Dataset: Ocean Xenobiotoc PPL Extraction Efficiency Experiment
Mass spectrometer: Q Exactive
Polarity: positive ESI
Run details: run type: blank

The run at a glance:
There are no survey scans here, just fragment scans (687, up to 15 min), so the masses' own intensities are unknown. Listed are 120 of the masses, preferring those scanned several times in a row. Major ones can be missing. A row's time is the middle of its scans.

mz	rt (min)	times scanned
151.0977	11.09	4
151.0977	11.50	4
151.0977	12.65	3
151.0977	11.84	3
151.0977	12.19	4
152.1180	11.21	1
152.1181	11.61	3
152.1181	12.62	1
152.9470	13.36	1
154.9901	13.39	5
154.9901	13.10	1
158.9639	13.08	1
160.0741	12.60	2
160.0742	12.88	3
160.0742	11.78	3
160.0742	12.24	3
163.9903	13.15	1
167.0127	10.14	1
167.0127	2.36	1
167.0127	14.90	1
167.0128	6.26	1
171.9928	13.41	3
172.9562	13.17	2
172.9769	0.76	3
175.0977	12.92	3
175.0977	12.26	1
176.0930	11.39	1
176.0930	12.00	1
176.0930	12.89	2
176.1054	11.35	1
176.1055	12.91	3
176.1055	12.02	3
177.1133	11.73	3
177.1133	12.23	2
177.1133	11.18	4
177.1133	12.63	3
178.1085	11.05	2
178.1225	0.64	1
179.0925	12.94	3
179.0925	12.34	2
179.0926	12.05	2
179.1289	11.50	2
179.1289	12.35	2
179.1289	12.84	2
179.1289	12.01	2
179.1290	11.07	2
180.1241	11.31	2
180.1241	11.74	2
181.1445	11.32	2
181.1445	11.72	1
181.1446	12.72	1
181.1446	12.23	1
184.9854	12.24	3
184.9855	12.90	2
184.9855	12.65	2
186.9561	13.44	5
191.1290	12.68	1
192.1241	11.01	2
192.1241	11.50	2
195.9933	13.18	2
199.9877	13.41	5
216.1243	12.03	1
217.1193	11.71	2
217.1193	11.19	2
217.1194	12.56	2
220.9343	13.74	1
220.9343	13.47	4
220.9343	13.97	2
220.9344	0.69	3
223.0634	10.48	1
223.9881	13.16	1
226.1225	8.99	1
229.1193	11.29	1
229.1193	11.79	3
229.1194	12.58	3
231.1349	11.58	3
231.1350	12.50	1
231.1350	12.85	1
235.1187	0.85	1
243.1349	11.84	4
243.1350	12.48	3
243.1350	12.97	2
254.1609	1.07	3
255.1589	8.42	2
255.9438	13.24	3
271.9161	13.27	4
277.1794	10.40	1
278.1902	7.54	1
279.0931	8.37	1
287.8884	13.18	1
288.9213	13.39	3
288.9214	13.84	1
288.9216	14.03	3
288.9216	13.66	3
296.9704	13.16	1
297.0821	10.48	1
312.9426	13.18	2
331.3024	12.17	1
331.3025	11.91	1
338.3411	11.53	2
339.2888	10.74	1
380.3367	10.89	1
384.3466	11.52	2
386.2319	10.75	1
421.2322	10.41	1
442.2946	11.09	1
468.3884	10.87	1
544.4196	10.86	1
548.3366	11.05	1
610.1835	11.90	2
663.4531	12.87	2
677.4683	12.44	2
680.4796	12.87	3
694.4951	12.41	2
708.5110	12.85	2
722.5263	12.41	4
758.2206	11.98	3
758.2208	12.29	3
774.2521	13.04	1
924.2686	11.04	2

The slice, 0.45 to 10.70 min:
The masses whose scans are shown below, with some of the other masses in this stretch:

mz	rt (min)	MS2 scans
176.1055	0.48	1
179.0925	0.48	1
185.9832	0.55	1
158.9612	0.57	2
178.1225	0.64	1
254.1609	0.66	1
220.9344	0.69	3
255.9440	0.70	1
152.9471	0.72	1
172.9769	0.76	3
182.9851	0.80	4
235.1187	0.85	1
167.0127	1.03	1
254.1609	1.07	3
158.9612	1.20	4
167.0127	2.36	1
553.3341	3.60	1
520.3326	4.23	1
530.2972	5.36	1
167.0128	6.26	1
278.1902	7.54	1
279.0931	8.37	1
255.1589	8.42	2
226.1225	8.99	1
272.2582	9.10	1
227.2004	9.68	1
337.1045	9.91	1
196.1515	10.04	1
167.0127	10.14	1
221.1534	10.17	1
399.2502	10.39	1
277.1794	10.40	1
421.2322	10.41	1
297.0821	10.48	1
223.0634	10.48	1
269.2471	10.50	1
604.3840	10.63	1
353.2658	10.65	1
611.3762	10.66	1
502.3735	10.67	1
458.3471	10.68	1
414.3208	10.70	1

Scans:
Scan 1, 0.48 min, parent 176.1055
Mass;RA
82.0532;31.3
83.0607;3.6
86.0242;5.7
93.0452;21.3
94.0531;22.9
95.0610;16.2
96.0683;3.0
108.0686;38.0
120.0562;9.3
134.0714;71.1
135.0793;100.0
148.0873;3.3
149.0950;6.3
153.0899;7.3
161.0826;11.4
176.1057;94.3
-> By mass alone: 134.0714 C7H8N3+, 86.0242 C3H4NO2+. Formula: undetermined. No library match.

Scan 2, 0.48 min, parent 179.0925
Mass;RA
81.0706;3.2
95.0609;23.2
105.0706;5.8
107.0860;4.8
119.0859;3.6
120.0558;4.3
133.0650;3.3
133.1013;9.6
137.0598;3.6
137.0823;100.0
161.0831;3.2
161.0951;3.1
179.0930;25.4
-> Ion formula probably C8H11N4O+. Estimated probability 0.82.
Structure candidates for C8H10N4O [M+H]+, most likely first: 1-(2-amino-5,7-dihydropyrrolo[3,4-d]pyrimidin-6-yl)ethanone, CC(=O)N1Cc2cnc(N)nc2C1 0.10; none of these 0.90
Peak assignments: m/z 95.0609 C5H7N2+ (loss of C3H4N2O); m/z 120.0558 C6H6N3+ (loss of C2H5NO); m/z 137.0823 C6H9N4+ (loss of C2H2O); m/z 179.0930 precursor

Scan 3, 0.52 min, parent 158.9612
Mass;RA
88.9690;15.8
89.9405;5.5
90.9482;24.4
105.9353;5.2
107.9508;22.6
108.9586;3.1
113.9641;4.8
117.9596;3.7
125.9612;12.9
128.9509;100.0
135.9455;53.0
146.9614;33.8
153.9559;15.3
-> Reads as inorganic or metal-containing ion. Estimated probability 0.80.

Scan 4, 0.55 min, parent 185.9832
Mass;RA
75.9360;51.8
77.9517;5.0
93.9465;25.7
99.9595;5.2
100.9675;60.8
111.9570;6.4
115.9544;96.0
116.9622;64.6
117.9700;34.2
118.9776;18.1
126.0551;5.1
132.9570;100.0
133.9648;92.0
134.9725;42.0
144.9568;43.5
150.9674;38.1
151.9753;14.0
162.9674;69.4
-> Reads as inorganic or metal-containing ion. Estimated probability 0.80.

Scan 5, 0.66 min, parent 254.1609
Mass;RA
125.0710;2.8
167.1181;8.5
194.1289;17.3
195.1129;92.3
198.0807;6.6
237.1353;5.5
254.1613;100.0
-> Tentatively Verpacamide A, NC(N)=NCCCC1NC(=O)C2CCCN2C1=O or a related isomer (C11H19N5O2, [M+H]+). Estimated probability 0.60. Likely class: Carboxylic acids and derivatives.
Peak assignments: m/z 167.1181 C9H15N2O+ (loss of C2H5N3O); m/z 194.1289 C10H16N3O+ (loss of CH4N2O); m/z 195.1129 C10H15N2O2+ (loss of CH5N3); m/z 237.1353 C11H17N4O2+ (loss of NH3); m/z 254.1613 precursor

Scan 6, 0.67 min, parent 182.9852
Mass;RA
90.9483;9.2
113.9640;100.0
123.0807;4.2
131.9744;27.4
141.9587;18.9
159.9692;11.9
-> Reads as inorganic or metal-containing ion. Estimated probability 0.80.

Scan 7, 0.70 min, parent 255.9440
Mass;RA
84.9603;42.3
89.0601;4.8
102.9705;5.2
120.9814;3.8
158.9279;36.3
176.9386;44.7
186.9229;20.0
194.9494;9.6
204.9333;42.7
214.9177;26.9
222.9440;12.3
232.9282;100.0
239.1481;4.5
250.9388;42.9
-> Reads as inorganic or metal-containing ion. Estimated probability 0.80.

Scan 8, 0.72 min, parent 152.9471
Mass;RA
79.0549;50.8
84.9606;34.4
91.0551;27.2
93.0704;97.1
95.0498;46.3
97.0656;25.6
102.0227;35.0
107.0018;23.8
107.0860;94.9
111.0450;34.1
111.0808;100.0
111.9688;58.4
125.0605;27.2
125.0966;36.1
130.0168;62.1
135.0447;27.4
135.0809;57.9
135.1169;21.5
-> Formula: undetermined. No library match.

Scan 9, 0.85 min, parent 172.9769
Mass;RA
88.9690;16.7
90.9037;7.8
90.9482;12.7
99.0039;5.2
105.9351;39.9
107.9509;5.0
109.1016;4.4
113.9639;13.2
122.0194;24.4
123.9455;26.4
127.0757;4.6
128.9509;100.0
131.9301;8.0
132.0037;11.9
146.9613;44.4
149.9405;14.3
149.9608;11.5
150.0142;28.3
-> Reads as inorganic or metal-containing ion. Estimated probability 0.80.

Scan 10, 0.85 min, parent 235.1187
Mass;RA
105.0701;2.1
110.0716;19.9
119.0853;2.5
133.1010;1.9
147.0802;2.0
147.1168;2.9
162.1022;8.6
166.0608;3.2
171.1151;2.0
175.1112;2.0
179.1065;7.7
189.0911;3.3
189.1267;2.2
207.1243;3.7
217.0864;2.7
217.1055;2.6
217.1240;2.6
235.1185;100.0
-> Likely Cyclo(his-pro), O=C1C(Cc2cnc[nH]2)N=C(O)C2CCCN12 (C11H14N4O2, [M+H]+). Estimated probability 0.78. Likely class: Carboxylic acids and derivatives.
Structure candidates, most likely first: Cyclo(his-pro), O=C1C(Cc2cnc[nH]2)N=C(O)C2CCCN12 as [M+H]+ 0.78; Histidylproline, NC(Cc1c[nH]cn1)C(=O)N1CCCC1C(=O)O as [M+H-H2O]+ 0.04; Pro-His, O=C(O)C(Cc1cnc[nH]1)NC(=O)C1CCCN1 as [M+H-H2O]+ 0.03; none of these 0.15
Peak assignments: m/z 105.0701 C8H9+; m/z 110.0716 C5H8N3+ histidine immonium; m/z 119.0853 C9H11+; m/z 162.1022 C9H12N3+ (loss of C2H3NO2); m/z 166.0608 C7H8N3O2+ (loss of C4H7N); m/z 189.0911 C10H11N3O+•; m/z 207.1243 C10H15N4O+ (loss of CO); m/z 217.0864 C11H11N3O2+•; m/z 235.1185 precursor

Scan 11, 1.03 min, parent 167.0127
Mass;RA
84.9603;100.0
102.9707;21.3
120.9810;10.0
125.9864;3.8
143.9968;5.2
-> Reads as inorganic or metal-containing ion. Estimated probability 0.80.

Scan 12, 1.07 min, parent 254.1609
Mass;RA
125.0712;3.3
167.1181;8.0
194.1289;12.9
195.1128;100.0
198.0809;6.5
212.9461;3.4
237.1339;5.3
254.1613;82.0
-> Tentatively Verpacamide A, NC(N)=NCCCC1NC(=O)C2CCCN2C1=O or a related isomer (C11H19N5O2, [M+H]+). Estimated probability 0.60. Likely class: Carboxylic acids and derivatives.
Peak assignments: m/z 167.1181 C9H15N2O+ (loss of C2H5N3O); m/z 194.1289 C10H16N3O+ (loss of CH4N2O); m/z 195.1128 C10H15N2O2+ (loss of CH5N3); m/z 254.1613 precursor

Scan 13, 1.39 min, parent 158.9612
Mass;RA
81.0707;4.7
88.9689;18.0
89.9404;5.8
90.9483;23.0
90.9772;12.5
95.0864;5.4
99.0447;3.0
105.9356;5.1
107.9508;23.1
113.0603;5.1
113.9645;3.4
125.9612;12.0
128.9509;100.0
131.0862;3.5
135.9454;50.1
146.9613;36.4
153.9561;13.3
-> Reads as inorganic or metal-containing ion. Estimated probability 0.80.

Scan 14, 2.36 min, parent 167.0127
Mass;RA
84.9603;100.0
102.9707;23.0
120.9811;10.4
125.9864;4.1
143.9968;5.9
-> Reads as inorganic or metal-containing ion. Estimated probability 0.80.

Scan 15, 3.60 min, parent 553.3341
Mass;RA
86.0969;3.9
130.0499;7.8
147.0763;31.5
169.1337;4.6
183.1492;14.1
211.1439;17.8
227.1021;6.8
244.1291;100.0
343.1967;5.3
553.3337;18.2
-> Tentatively CC(C)CC(N)C(=O)N1CCCC1C(=O)NC(C(=O)N1CCCC1C(=O)NC(CCC(N)=O)C(=O)O)C(C)C or a related isomer (C26H44N6O7, [M+H]+). Estimated probability 0.53.
Peak assignments: m/z 130.0499 C5H8NO3+; m/z 147.0763 C5H11N2O3+; m/z 169.1337 C9H17N2O+; m/z 183.1492 C10H19N2O+; m/z 211.1439 C11H19N2O2+; m/z 244.1291 C10H18N3O4+; m/z 553.3337 precursor

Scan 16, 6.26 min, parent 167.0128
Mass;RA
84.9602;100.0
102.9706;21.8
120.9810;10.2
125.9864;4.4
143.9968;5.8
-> Reads as inorganic or metal-containing ion. Estimated probability 0.80.

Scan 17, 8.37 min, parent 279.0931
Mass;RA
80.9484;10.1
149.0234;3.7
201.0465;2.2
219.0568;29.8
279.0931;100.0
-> Ion formula probably C18H16OP+.

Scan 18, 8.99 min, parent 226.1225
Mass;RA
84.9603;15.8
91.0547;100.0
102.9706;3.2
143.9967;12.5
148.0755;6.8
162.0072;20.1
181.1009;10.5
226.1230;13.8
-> Ion formula probably C15H16NO+. Estimated probability 0.82.
Peak assignments: m/z 91.0547 C7H7+; m/z 148.0755 C9H10NO+ (loss of C6H6); m/z 181.1009 C14H13+ (loss of CH3NO); m/z 226.1230 precursor

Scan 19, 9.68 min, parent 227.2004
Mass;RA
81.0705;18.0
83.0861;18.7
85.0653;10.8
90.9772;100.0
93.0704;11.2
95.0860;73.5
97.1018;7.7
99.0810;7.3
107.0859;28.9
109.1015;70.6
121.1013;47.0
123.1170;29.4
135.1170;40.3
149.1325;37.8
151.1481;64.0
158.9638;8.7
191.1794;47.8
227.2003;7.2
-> C14H27O2+; most likely C14H26O2 as [M+H]+. No structure assigned. Estimated probability 0.97.
Peak assignments: m/z 81.0705 C6H9+; m/z 83.0861 C6H11+; m/z 85.0653 C5H9O+; m/z 93.0704 C7H9+; m/z 95.0860 C7H11+; m/z 97.1018 C7H13+; m/z 99.0810 C6H11O+; m/z 107.0859 C8H11+; m/z 109.1015 C8H13+; m/z 121.1013 C9H13+; m/z 123.1170 C9H15+; m/z 149.1325 C11H17+; m/z 151.1481 C11H19+ (loss of C3H8O2); m/z 191.1794 C14H23+ (loss of 2 H2O); m/z 227.2003 precursor

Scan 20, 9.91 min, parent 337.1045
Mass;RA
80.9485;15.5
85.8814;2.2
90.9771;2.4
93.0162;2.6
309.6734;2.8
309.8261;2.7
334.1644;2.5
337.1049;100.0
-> Composition C18H18NaO5+; not identified further. This scan alone may not settle the call.

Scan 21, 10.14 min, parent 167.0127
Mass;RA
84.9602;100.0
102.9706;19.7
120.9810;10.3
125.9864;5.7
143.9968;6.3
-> Reads as inorganic or metal-containing ion. Estimated probability 0.80.

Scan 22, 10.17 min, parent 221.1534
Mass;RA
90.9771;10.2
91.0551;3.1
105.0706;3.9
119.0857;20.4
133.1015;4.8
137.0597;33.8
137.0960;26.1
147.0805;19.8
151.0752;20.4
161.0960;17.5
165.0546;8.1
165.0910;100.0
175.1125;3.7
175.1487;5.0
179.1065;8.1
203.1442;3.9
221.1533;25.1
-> [M+H]+ of C14H20O2; best candidate, uncertain: 2,6-Di-tert-butyl-1,4-benzoquinone, CC(C)(C)C1=CC(=O)C=C(C(C)(C)C)C1=O. Estimated probability 0.63.
Structure candidates for C14H20O2 [M+H]+, most likely first: 2,6-Di-tert-butyl-1,4-benzoquinone, CC(C)(C)C1=CC(=O)C=C(C(C)(C)C)C1=O 0.63; CC(C)(C)C1=CC(=O)C(C(C)(C)C)=CC1=O 0.07; 2,2,5,7,8-Pentamethyl-6-chromanol, Cc1c(C)c2c(c(C)c1O)CCC(C)(C)O2 0.06; 2,6-di(butan-2-yl)cyclohexa-2,5-diene-1,4-dione, CCC(C)C1=CC(=O)C=C(C(C)CC)C1=O 0.04; none of these 0.20
Peak assignments: m/z 119.0857 C9H11+; m/z 133.1015 C10H13+ (loss of C4H8O2); m/z 137.0597 C8H9O2+ (loss of C6H12); m/z 137.0960 C9H13O+ (loss of C5H8O); m/z 147.0805 C10H11O+ (loss of C4H10O); m/z 151.0752 C9H11O2+ (loss of C5H10); m/z 161.0960 C11H13O+ (loss of C3H8O); m/z 165.0910 C10H13O2+ (loss of C4H8); m/z 175.1487 C13H19+ (loss of CH2O2); m/z 179.1065 C11H15O2+ (loss of C3H6); m/z 221.1533 precursor

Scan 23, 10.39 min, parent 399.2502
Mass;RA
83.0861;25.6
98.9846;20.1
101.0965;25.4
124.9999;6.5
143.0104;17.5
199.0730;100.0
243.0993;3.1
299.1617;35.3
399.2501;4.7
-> Tri(butoxyethyl)phosphate, C18H39O7P, [M+H]+, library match (level 2). SMILES CCCCOCCOP(=O)(OCCOCCCC)OCCOCCCC No standard was run, so an isomer is possible.
Peak assignments: m/z 83.0861 C6H11+; m/z 98.9846 H4O4P+; m/z 101.0965 C6H13O+; m/z 124.9999 C2H6O4P+; m/z 143.0104 C2H8O5P+; m/z 199.0730 C6H16O5P+; m/z 243.0993 C8H20O6P+; m/z 299.1617 C12H28O6P+; m/z 399.2501 precursor

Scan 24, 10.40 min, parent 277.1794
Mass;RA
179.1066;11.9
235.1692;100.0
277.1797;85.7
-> C17H25O3+; most likely C17H24O3 as [M+H]+. No structure assigned. Estimated probability 0.74.
Structure candidates for C17H24O3 [M+H]+, most likely first: (3,6-ditert-butyl-2-formylphenyl) acetate, CC(=O)Oc1c(C(C)(C)C)ccc(C(C)(C)C)c1C=O 0.09; (2,6-ditert-butyl-4-formylphenyl) acetate, CC(=O)Oc1c(C(C)(C)C)cc(C=O)cc1C(C)(C)C 0.04; CC(=O)OC=C1C=C(C(C)(C)C)C(=O)C(C(C)(C)C)=C1 0.03; none of these 0.84
Peak assignments: m/z 179.1066 C11H15O2+ (loss of C6H10O); m/z 235.1692 C15H23O2+ (loss of C2H2O); m/z 277.1797 precursor

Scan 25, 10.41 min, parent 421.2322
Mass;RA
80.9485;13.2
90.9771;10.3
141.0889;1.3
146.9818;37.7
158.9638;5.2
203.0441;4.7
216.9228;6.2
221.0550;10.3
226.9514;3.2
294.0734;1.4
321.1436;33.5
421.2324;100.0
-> Elutes with scan 23, and together they fit one molecule, C18H39O7P, as [M+H]+ there and [M+Na]+ here. Likely Tri(butoxyethyl)phosphate, CCCCOCCOP(=O)(OCCOCCCC)OCCOCCCC (C18H39O7P, [M+Na]+). Estimated probability 0.87. Likely class: Organic phosphoric acids and derivatives.
Structure candidates for C18H39O7P [M+Na]+, most likely first: Tri(butoxyethyl)phosphate, CCCCOCCOP(=O)(OCCOCCCC)OCCOCCCC 0.87; none of these 0.13
Peak assignments: m/z 146.9818 C2H5NaO4P+; m/z 203.0441 C6H13NaO4P+; m/z 221.0550 C6H15NaO5P+; m/z 321.1436 C12H27NaO6P+; m/z 421.2324 precursor

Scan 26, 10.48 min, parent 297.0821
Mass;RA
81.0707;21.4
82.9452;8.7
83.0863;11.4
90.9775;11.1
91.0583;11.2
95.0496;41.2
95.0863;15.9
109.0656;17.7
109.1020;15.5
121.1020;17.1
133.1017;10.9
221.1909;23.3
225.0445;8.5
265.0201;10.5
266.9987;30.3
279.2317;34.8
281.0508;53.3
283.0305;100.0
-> By mass alone: 95.0863 C7H11+, 95.0496 C6H7O+, 83.0863 C6H11+, 81.0707 C6H9+. Formula: undetermined. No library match.

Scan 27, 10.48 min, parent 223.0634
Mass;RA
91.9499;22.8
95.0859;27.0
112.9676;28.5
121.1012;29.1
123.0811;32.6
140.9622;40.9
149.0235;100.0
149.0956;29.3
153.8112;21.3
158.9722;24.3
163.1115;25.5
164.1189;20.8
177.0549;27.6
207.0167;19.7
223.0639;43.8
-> By mass alone: 95.0859 C7H11+. Formula: undetermined. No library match.

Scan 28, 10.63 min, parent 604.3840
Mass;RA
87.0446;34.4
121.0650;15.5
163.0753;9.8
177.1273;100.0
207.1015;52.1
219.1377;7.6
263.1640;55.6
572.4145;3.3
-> Likely Cc1cc(CCC(=O)OCCOCCOCCOC(=O)CCc2cc(C)c(O)c(C(C)(C)C)c2)cc(C(C)(C)C)c1O (C34H50O8, [M+NH4]+). Estimated probability 0.85.
Structure candidates for C34H50O8 [M+NH4]+, most likely first: Cc1cc(CCC(=O)OCCOCCOCCOC(=O)CCc2cc(C)c(O)c(C(C)(C)C)c2)cc(C(C)(C)C)c1O 0.85; none of these 0.15
Peak assignments: m/z 87.0446 C4H7O2+; m/z 121.0650 C8H9O+; m/z 163.0753 C10H11O2+; m/z 177.1273 C12H17O+; m/z 207.1015 C12H15O3+; m/z 219.1377 C14H19O2+; m/z 263.1640 C16H23O3+

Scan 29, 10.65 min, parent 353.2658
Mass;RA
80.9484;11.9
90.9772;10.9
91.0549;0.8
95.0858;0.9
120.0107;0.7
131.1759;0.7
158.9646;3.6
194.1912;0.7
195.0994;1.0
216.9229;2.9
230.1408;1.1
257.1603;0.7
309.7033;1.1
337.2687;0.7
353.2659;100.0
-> By mass alone: 95.0858 C7H11+, 91.0549 C7H7+. Formula: undetermined. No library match.

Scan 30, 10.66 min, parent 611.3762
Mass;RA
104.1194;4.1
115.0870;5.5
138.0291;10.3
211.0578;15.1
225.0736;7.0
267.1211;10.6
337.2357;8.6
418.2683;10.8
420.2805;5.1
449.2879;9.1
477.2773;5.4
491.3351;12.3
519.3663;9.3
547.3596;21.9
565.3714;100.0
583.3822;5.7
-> Neutral losses: CH2O2 to 565.3714. By mass alone: 115.0870 C5H11N2O+. Tentative formulas, best first: C29H51N6O8+, score 0.20. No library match.

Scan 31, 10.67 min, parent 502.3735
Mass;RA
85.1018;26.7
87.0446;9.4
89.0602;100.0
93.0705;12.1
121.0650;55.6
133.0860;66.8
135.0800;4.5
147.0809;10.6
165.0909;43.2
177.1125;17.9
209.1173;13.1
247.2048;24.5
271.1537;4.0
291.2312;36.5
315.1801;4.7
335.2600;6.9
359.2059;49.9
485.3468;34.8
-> C27H52NO7+; most likely C27H48O7 as [M+NH4]+. No structure assigned. Estimated probability 1.00. Likely class: Benzene and substituted derivatives.
Structure candidates for C27H48O7 [M+NH4]+, most likely first: CCCCCCC(C)(C)c1ccc(OCCOCCOCCOCCOCCOCCO)cc1 0.21; CCCCCCCCCc1ccc(OCCOCCOCCOCCOCCOCCO)cc1 0.14; none of these 0.65
Peak assignments: m/z 85.1018 C6H13+; m/z 87.0446 C4H7O2+; m/z 93.0705 C7H9+; m/z 121.0650 C8H9O+; m/z 135.0800 C9H11O+; m/z 147.0809 C10H11O+; m/z 165.0909 C10H13O2+; m/z 209.1173 C12H17O3+; m/z 315.1801 C16H27O6+; m/z 359.2059 C18H31O7+; m/z 485.3468 C27H49O7+ (loss of NH3)

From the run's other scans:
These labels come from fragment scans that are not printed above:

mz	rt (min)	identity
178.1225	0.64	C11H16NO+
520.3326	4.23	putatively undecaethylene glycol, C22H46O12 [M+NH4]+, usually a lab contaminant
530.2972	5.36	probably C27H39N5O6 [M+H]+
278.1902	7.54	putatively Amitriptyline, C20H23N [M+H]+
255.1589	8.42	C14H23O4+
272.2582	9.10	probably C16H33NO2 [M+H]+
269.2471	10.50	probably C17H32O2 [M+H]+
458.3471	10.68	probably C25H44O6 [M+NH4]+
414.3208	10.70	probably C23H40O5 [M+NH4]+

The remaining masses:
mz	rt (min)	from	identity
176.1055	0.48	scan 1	unassigned
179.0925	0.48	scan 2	tentatively C8H11N4O+
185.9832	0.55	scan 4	probably an inorganic or metal-containing ion
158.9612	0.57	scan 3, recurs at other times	probably an inorganic or metal-containing ion (perhaps background, or a peak's tail)
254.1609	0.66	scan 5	tentatively Verpacamide A or an isomer, C11H19N5O2 [M+H]+
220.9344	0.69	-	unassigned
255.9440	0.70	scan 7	probably an inorganic or metal-containing ion
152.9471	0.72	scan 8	unassigned
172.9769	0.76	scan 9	probably an inorganic or metal-containing ion
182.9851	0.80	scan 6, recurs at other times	probably an inorganic or metal-containing ion (perhaps background, or a peak's tail)
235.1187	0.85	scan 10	likely Cyclo(his-pro), C11H14N4O2 [M+H]+
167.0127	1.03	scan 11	probably an inorganic or metal-containing ion
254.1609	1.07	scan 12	tentatively Verpacamide A or an isomer, C11H19N5O2 [M+H]+
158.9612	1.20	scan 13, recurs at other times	probably an inorganic or metal-containing ion (perhaps background, or a peak's tail)
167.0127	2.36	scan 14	probably an inorganic or metal-containing ion
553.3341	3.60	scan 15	tentatively CC(C)CC(N)C(=O)N1CCCC1C(=O)NC(C(=O)N1CCCC1C(=O)NC(CCC(N)=O)C(=O)O)C(C)C or an isomer, C26H44N6O7 [M+H]+
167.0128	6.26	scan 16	probably an inorganic or metal-containing ion
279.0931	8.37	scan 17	tentatively C18H16OP+
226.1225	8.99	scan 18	tentatively C15H16NO+
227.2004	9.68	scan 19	probably C14H26O2 [M+H]+
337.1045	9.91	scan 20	probably C18H18NaO5+
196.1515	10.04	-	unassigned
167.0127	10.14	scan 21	probably an inorganic or metal-containing ion
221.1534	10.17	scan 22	tentatively 2,6-Di-tert-butyl-1,4-benzoquinone, C14H20O2 [M+H]+, usually a lab contaminant
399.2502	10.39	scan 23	putatively Tri(butoxyethyl)phosphate, C18H39O7P [M+H]+, usually a lab contaminant
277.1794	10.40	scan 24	probably C17H24O3 [M+H]+
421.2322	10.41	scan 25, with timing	probably [M+Na]+ of the molecule that gives 399.2502 (putatively Tri(butoxyethyl)phosphate), usually a lab contaminant
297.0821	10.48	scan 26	unassigned
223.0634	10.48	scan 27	unassigned
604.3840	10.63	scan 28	likely Cc1cc(CCC(=O)OCCOCCOCCOC(=O)CCc2cc(C)c(O)c(C(C)(C)C)c2)cc(C(C)(C)C)c1O, C34H50O8 [M+NH4]+, usually a lab contaminant
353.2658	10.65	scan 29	unassigned
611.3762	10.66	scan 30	unassigned
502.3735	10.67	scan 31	probably C27H48O7 [M+NH4]+

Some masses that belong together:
- At 10.39 min, 2 masses probably come from one molecule, putatively Tri(butoxyethyl)phosphate (C18H39O7P), usually a lab contaminant: 399.2502 [M+H]+ and 421.2322 [M+Na]+.